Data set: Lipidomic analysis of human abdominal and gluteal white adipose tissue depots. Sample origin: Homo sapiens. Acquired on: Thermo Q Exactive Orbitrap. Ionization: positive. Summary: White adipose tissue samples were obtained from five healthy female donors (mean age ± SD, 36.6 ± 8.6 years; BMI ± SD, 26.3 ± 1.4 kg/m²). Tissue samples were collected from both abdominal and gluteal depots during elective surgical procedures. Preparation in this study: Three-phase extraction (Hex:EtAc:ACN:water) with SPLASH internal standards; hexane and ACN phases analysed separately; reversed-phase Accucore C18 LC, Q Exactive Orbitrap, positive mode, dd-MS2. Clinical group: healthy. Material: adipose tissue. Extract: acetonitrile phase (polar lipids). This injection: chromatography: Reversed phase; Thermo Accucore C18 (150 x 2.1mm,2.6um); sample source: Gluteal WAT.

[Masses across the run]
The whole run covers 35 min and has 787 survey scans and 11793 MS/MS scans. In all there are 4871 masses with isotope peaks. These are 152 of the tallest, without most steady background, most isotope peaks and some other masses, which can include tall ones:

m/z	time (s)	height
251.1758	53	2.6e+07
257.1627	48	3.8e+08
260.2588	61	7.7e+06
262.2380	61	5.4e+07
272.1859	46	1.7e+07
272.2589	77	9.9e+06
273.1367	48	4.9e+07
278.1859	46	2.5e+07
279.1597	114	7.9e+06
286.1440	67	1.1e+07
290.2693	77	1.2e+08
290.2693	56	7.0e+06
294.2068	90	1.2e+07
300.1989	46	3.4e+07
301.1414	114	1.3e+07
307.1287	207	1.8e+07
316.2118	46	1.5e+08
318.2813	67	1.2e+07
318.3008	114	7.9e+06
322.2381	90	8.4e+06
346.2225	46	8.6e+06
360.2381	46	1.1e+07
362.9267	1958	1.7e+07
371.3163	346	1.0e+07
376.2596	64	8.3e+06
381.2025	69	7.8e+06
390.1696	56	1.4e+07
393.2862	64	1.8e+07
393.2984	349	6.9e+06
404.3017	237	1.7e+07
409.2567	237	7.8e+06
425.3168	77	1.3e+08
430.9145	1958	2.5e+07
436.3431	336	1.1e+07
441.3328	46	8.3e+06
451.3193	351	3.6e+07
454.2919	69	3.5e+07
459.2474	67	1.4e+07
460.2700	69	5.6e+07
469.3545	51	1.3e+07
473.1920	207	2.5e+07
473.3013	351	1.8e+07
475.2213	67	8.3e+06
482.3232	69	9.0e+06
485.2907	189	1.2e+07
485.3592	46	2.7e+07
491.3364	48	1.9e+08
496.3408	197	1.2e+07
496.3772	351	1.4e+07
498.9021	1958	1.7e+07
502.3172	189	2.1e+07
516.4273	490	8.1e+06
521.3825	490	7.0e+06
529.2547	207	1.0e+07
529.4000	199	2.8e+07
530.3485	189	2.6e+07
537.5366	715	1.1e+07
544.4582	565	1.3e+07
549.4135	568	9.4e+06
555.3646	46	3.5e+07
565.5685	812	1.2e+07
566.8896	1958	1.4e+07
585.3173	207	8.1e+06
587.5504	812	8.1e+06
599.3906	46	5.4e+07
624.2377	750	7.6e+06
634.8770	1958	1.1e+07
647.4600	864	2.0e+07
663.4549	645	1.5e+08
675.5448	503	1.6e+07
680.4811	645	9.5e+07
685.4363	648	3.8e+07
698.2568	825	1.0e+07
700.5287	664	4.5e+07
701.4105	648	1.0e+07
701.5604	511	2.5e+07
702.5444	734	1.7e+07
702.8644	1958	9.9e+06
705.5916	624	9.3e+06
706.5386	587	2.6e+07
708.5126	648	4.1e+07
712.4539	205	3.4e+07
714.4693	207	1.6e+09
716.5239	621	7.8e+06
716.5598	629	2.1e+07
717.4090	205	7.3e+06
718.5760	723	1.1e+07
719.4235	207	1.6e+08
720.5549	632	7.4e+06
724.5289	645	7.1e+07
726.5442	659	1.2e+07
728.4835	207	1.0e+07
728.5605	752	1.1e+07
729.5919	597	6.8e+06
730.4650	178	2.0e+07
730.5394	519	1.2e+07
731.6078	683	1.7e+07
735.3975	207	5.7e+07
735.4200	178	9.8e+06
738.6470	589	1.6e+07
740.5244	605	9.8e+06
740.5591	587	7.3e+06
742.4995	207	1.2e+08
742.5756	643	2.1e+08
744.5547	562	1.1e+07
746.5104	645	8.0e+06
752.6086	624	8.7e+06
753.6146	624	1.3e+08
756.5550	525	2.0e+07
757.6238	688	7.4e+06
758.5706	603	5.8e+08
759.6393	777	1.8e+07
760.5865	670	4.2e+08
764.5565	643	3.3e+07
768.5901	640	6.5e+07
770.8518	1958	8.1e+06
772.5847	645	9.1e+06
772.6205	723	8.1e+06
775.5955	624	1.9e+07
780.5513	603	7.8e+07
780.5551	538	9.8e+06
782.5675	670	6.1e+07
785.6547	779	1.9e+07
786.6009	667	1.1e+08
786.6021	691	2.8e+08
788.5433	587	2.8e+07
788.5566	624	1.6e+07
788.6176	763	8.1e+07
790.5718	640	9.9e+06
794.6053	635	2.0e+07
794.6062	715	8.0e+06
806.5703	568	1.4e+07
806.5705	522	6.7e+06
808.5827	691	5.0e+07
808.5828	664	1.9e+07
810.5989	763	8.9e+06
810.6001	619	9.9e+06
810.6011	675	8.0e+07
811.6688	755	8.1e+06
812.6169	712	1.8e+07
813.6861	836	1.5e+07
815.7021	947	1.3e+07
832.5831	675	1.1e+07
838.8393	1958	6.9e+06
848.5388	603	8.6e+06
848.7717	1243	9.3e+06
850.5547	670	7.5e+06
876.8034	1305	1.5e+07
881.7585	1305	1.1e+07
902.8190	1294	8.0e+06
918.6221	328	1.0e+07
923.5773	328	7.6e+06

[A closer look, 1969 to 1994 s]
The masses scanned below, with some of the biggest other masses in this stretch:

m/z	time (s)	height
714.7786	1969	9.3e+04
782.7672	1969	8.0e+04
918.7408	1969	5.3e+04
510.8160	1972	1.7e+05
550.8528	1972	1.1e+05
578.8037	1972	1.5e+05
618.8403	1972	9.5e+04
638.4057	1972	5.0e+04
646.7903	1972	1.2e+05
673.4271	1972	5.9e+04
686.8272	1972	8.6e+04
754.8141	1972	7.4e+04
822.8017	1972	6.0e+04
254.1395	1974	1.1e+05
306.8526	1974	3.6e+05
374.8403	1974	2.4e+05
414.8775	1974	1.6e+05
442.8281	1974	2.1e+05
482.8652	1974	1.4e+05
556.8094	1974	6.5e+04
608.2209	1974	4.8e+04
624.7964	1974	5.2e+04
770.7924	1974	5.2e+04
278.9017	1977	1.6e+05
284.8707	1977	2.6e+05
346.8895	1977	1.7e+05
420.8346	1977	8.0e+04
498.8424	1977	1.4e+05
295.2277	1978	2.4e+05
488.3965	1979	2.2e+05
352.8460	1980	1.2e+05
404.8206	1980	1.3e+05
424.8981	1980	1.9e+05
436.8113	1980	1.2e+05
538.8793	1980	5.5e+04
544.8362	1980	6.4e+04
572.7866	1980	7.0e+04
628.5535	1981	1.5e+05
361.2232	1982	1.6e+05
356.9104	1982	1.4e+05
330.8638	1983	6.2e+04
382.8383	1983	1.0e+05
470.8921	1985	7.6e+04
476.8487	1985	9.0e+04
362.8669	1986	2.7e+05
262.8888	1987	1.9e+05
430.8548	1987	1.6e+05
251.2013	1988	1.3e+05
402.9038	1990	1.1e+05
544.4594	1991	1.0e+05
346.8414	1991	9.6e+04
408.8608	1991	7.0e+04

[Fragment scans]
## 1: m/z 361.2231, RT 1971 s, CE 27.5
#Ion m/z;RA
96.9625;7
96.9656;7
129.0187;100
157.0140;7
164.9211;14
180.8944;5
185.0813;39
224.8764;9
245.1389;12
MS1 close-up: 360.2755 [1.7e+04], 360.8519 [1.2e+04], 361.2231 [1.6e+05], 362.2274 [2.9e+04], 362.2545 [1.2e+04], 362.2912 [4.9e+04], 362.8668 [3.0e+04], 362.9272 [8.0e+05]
Tentatively Tributyl citrate, CCCCOC(=O)CC(O)(CC(=O)OCCCC)C(=O)OCCCC (C18H32O7, [M+H]+). Estimated probability 0.63. Class: Carboxylic acids and derivatives. This scan alone may not settle the call.
Fragment ions: 129.0187 C5H5O4+; 157.0140 C6H5O5+; 185.0813 C9H13O4+; 245.1389 C12H21O5+
Candidates for C18H32O7 [M+H]+, with the chance of each: Tributyl citrate, CCCCOC(=O)CC(O)(CC(=O)OCCCC)C(=O)OCCCC: 63%; dibutyl 2-(1-butylperoxyethenyl)-2-hydroxybutanedioate, C=C(OOCCCC)C(O)(CC(=O)OCCCC)C(=O)OCCCC: 7%; tris(2-methylpropyl) 2-hydroxypropane-1,2,3-tricarboxylate, CC(C)COC(=O)CC(O)(CC(=O)OCC(C)C)C(=O)OCC(C)C: 6%; CCCCOC(=O)CC(CCCC)(OCC(=O)O)C(=O)OCCCC: 4%; other: 20%

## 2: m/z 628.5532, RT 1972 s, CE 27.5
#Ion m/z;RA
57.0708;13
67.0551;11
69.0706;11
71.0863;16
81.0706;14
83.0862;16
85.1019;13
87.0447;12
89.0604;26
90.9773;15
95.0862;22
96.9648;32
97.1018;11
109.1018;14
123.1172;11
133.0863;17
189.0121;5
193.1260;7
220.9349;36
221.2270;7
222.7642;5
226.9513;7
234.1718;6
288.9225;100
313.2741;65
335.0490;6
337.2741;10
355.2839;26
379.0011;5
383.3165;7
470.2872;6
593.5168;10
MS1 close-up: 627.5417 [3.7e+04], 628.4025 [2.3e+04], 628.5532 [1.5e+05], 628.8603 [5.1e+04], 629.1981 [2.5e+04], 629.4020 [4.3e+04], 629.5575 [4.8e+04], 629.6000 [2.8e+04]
Best ion formula, uncertain: C37H74NO6+. Estimated probability 0.78.
Fragment ions: 57.0708 C4H9+; 67.0551 C5H7+; 69.0706 C5H9+; 71.0863 C5H11+; 81.0706 C6H9+; 83.0862 C6H11+; 85.1019 C6H13+; 87.0447 C4H7O2+; 95.0862 C7H11+; 97.1018 C7H13+; 109.1018 C8H13+; 123.1172 C9H15+; 221.2270 C16H29+; 234.1718 C11H24NO4+; 313.2741 C19H37O3+; 337.2741 C21H37O3+; 383.3165 C23H43O4+; 593.5168 C37H69O5+

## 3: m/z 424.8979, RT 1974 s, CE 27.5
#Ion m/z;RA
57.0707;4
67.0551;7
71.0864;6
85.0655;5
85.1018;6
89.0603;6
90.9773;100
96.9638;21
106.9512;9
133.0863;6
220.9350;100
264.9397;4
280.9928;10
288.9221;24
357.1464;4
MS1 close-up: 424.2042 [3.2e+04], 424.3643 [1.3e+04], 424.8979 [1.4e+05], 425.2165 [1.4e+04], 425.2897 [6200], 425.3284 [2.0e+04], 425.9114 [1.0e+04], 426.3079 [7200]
Reads as inorganic or metal-containing ion. This scan alone may not settle the call. Estimated probability 0.78.

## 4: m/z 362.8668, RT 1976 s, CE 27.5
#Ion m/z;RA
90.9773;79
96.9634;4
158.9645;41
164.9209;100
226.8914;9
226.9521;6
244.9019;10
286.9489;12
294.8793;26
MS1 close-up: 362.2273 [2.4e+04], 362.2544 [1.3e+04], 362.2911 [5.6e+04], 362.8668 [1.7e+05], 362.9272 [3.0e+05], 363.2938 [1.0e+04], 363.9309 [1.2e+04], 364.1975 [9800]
Reads as inorganic or metal-containing ion. Estimated probability 0.80. The spectrum may be mixed.

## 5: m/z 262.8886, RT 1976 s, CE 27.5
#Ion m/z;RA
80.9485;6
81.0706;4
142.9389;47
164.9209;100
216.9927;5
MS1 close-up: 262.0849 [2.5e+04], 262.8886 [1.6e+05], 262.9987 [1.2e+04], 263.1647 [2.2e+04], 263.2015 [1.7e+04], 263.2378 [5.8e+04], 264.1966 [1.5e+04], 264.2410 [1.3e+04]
Reads as inorganic or metal-containing ion. Estimated probability 0.80.

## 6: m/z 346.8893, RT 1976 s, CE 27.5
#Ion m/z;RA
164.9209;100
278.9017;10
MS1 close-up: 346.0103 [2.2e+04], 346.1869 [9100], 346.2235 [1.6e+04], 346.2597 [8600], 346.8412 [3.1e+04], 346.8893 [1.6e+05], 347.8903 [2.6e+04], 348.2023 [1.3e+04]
Reads as inorganic or metal-containing ion. Estimated probability 0.80.

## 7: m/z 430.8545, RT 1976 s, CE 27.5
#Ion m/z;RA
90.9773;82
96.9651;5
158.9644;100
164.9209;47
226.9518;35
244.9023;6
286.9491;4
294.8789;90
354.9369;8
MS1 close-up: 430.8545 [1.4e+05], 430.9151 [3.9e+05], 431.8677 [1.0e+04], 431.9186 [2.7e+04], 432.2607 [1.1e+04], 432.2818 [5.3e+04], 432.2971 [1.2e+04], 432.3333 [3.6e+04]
Reads as inorganic or metal-containing ion. Estimated probability 0.80. The spectrum may be mixed.

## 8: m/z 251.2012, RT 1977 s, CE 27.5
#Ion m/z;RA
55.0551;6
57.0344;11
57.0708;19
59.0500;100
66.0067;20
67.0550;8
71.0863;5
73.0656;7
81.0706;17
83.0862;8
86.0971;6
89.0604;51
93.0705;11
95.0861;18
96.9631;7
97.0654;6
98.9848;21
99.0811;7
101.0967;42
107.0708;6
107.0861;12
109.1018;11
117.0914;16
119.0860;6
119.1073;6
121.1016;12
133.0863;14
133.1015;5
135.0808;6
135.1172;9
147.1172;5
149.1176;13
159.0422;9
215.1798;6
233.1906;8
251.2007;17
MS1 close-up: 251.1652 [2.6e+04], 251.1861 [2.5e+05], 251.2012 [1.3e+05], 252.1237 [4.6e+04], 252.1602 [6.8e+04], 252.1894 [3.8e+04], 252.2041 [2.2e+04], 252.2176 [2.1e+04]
Likely formula C16H26O2 ([M+H]+, ion C16H27O2+). Estimated probability 0.77. The spectrum may be mixed.
Fragment ions: 55.0551 C4H7+; 57.0344 C3H5O+; 57.0708 C4H9+; 59.0500 C3H7O+; 67.0550 C5H7+; 71.0863 C5H11+; 73.0656 C4H9O+; 81.0706 C6H9+; 83.0862 C6H11+; 93.0705 C7H9+; 95.0861 C7H11+; 97.0654 C6H9O+; 99.0811 C6H11O+; 101.0967 C6H13O+; 107.0861 C8H11+; 109.1018 C8H13+; 117.0914 C6H13O2+; 119.0860 C9H11+; 119.1073 C6H15O2+; 121.1016 C9H13+; 133.1015 C10H13+; 135.0808 C9H11O+; 135.1172 C10H15+; 147.1172 C11H15+; 215.1798 C16H23+; 233.1906 C16H25O+; 251.2007 precursor

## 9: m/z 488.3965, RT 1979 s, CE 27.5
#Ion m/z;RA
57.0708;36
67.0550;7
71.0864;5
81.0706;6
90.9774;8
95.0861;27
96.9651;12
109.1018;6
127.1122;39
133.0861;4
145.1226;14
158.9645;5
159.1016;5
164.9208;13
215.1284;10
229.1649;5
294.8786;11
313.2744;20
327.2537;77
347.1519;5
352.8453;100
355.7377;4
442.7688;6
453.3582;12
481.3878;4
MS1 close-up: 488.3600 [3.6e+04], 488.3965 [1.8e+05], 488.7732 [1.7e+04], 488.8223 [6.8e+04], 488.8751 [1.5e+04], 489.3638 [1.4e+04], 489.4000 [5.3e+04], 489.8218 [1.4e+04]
Ion formula C27H54NO6+; adduct and structure open. Estimated probability 1.00. Class: Glycerolipids.
Fragment ions: 57.0708 C4H9+; 67.0550 C5H7+; 71.0864 C5H11+; 81.0706 C6H9+; 95.0861 C7H11+; 109.1018 C8H13+; 127.1122 C8H15O+; 145.1226 C8H17O2+; 159.1016 C8H15O3+; 215.1284 C11H19O4+; 313.2744 C19H37O3+; 327.2537 C19H35O4+; 453.3582 C27H49O5+

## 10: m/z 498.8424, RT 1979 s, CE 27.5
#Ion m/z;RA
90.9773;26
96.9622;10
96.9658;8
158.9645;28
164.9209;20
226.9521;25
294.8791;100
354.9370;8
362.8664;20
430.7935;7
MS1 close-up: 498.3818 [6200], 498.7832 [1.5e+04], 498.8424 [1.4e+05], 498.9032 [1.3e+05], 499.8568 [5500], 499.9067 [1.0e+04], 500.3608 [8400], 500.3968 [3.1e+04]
Reads as inorganic or metal-containing ion. Estimated probability 0.80. The spectrum may be mixed.

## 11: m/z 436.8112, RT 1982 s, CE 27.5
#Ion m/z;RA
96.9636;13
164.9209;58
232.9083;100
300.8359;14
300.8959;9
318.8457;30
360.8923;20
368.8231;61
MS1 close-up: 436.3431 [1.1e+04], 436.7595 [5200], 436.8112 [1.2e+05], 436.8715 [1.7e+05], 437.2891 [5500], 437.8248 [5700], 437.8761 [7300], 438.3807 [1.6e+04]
Reads as inorganic or metal-containing ion. Estimated probability 0.80. The spectrum may be mixed.

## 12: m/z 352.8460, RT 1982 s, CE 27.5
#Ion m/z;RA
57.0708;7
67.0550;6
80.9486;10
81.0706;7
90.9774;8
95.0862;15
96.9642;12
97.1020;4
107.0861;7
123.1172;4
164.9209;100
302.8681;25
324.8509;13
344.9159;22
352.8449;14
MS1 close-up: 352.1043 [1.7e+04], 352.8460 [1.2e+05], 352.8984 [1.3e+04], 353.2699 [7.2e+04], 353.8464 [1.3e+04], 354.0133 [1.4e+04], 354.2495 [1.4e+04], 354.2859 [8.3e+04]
Reads as inorganic or metal-containing ion. Estimated probability 0.80. The spectrum may be mixed.

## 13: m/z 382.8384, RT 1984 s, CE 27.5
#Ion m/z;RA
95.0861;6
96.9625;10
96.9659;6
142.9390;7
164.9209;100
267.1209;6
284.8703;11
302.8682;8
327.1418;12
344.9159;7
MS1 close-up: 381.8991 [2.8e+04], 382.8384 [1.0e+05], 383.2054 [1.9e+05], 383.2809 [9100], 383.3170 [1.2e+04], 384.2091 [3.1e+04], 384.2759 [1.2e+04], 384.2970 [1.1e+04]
Reads as inorganic or metal-containing ion. Estimated probability 0.80. The spectrum may be mixed.

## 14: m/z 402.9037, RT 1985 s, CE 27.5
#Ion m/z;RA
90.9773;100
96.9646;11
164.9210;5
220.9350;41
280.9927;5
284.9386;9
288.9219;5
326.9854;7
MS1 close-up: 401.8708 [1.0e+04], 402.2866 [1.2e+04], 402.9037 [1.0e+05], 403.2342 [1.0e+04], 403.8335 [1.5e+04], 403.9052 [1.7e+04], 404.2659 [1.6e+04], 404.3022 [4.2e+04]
Reads as inorganic or metal-containing ion. Estimated probability 0.80.

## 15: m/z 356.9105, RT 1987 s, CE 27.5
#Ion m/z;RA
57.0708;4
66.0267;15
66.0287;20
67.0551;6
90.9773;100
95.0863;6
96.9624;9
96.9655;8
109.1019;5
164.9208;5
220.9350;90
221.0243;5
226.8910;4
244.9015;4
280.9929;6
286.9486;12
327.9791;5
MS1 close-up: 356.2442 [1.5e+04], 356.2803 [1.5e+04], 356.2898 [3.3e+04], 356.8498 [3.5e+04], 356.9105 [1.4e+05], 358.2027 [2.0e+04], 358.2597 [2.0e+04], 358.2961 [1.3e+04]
Reads as inorganic or metal-containing ion. Estimated probability 0.80.

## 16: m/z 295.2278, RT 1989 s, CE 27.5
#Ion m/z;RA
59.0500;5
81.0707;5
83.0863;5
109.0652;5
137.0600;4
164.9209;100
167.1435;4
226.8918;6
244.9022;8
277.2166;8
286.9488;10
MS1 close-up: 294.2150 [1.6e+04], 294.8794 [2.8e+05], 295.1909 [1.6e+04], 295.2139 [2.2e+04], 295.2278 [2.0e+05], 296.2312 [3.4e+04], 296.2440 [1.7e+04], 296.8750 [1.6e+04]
Likely formula C18H30O3 ([M+H]+, ion C18H31O3+). Some main peaks are unassigned, so the spectrum may be mixed. The spectrum may be mixed.

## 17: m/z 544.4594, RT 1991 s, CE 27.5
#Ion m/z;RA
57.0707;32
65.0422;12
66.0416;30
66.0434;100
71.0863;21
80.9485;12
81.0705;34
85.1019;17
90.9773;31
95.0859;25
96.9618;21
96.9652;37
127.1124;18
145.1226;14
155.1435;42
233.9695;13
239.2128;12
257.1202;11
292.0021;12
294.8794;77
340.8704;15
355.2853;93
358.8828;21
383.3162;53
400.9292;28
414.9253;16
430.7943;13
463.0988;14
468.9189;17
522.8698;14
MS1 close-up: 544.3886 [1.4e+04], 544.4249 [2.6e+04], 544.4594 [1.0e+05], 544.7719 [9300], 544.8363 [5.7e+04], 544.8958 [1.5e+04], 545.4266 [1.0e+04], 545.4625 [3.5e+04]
Ion formula C31H62NO6+; adduct and structure open. Some main peaks are unassigned, so the spectrum may be mixed. The spectrum may be mixed.

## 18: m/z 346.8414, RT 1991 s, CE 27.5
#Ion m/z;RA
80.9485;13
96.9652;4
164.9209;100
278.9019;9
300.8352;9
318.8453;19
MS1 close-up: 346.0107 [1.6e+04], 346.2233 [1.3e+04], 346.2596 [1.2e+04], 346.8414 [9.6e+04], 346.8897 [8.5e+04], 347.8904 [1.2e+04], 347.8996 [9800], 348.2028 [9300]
Reads as inorganic or metal-containing ion. Estimated probability 0.80. The spectrum may be mixed.

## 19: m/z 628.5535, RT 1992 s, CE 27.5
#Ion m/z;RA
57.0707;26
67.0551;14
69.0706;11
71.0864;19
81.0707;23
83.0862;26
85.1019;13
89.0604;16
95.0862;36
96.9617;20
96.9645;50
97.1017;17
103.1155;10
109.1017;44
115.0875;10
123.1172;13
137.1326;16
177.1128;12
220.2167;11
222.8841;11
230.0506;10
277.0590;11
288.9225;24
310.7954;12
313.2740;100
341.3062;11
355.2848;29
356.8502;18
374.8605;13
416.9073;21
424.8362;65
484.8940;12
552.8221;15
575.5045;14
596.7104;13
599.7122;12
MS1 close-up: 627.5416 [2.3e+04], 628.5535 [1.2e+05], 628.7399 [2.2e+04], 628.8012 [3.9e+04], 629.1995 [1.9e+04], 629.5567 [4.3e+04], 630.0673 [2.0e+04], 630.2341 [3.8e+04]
Best ion formula, uncertain: C37H74NO6+.
Fragment ions: 57.0707 C4H9+; 67.0551 C5H7+; 69.0706 C5H9+; 71.0864 C5H11+; 81.0707 C6H9+; 83.0862 C6H11+; 85.1019 C6H13+; 95.0862 C7H11+; 97.1017 C7H13+; 109.1017 C8H13+; 123.1172 C9H15+; 137.1326 C10H17+; 313.2740 C19H37O3+; 341.3062 C21H41O3+; 355.2848 C21H39O4+; 575.5045 C37H67O4+

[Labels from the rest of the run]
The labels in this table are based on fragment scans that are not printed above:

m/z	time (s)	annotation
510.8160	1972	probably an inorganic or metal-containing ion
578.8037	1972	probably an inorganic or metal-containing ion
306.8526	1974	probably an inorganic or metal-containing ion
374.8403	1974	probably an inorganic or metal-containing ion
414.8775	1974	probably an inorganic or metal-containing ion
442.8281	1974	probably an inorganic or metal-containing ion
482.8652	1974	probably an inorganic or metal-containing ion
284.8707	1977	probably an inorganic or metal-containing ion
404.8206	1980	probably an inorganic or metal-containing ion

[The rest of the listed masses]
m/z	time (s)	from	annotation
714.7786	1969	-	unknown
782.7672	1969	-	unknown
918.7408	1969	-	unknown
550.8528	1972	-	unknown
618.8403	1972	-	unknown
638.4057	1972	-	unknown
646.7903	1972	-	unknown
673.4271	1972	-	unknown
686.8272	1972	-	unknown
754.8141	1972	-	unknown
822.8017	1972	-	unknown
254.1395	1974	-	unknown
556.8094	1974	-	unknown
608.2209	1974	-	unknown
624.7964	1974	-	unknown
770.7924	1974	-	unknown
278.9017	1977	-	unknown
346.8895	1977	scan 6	probably an inorganic or metal-containing ion
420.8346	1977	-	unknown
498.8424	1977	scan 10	probably an inorganic or metal-containing ion
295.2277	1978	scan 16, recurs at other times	probably C18H30O3 [M+H]+ (the spectrum may be mixed) (perhaps background, or a peak's tail)
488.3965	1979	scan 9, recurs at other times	C27H54NO6+ (perhaps background, or a peak's tail)
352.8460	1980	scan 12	probably an inorganic or metal-containing ion
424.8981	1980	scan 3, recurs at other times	probably an inorganic or metal-containing ion (perhaps background, or a peak's tail)
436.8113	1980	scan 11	probably an inorganic or metal-containing ion
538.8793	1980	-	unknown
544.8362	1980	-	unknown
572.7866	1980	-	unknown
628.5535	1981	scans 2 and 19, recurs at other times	tentatively C37H74NO6+ (perhaps background, or a peak's tail)
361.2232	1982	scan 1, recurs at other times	tentatively Tributyl citrate, C18H32O7 [M+H]+, usually a lab contaminant (perhaps background, or a peak's tail)
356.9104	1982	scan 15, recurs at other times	probably an inorganic or metal-containing ion (perhaps background, or a peak's tail)
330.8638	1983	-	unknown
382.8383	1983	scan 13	probably an inorganic or metal-containing ion
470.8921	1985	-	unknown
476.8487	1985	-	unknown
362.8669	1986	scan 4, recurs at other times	probably an inorganic or metal-containing ion (perhaps background, or a peak's tail)
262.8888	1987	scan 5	probably an inorganic or metal-containing ion
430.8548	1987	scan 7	probably an inorganic or metal-containing ion
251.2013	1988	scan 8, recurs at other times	probably C16H26O2 [M+H]+ (the spectrum may be mixed) (perhaps background, or a peak's tail)
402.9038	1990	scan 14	probably an inorganic or metal-containing ion
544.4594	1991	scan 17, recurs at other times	probably C31H62NO6+ (the spectrum may be mixed) (perhaps background, or a peak's tail)
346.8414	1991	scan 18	probably an inorganic or metal-containing ion
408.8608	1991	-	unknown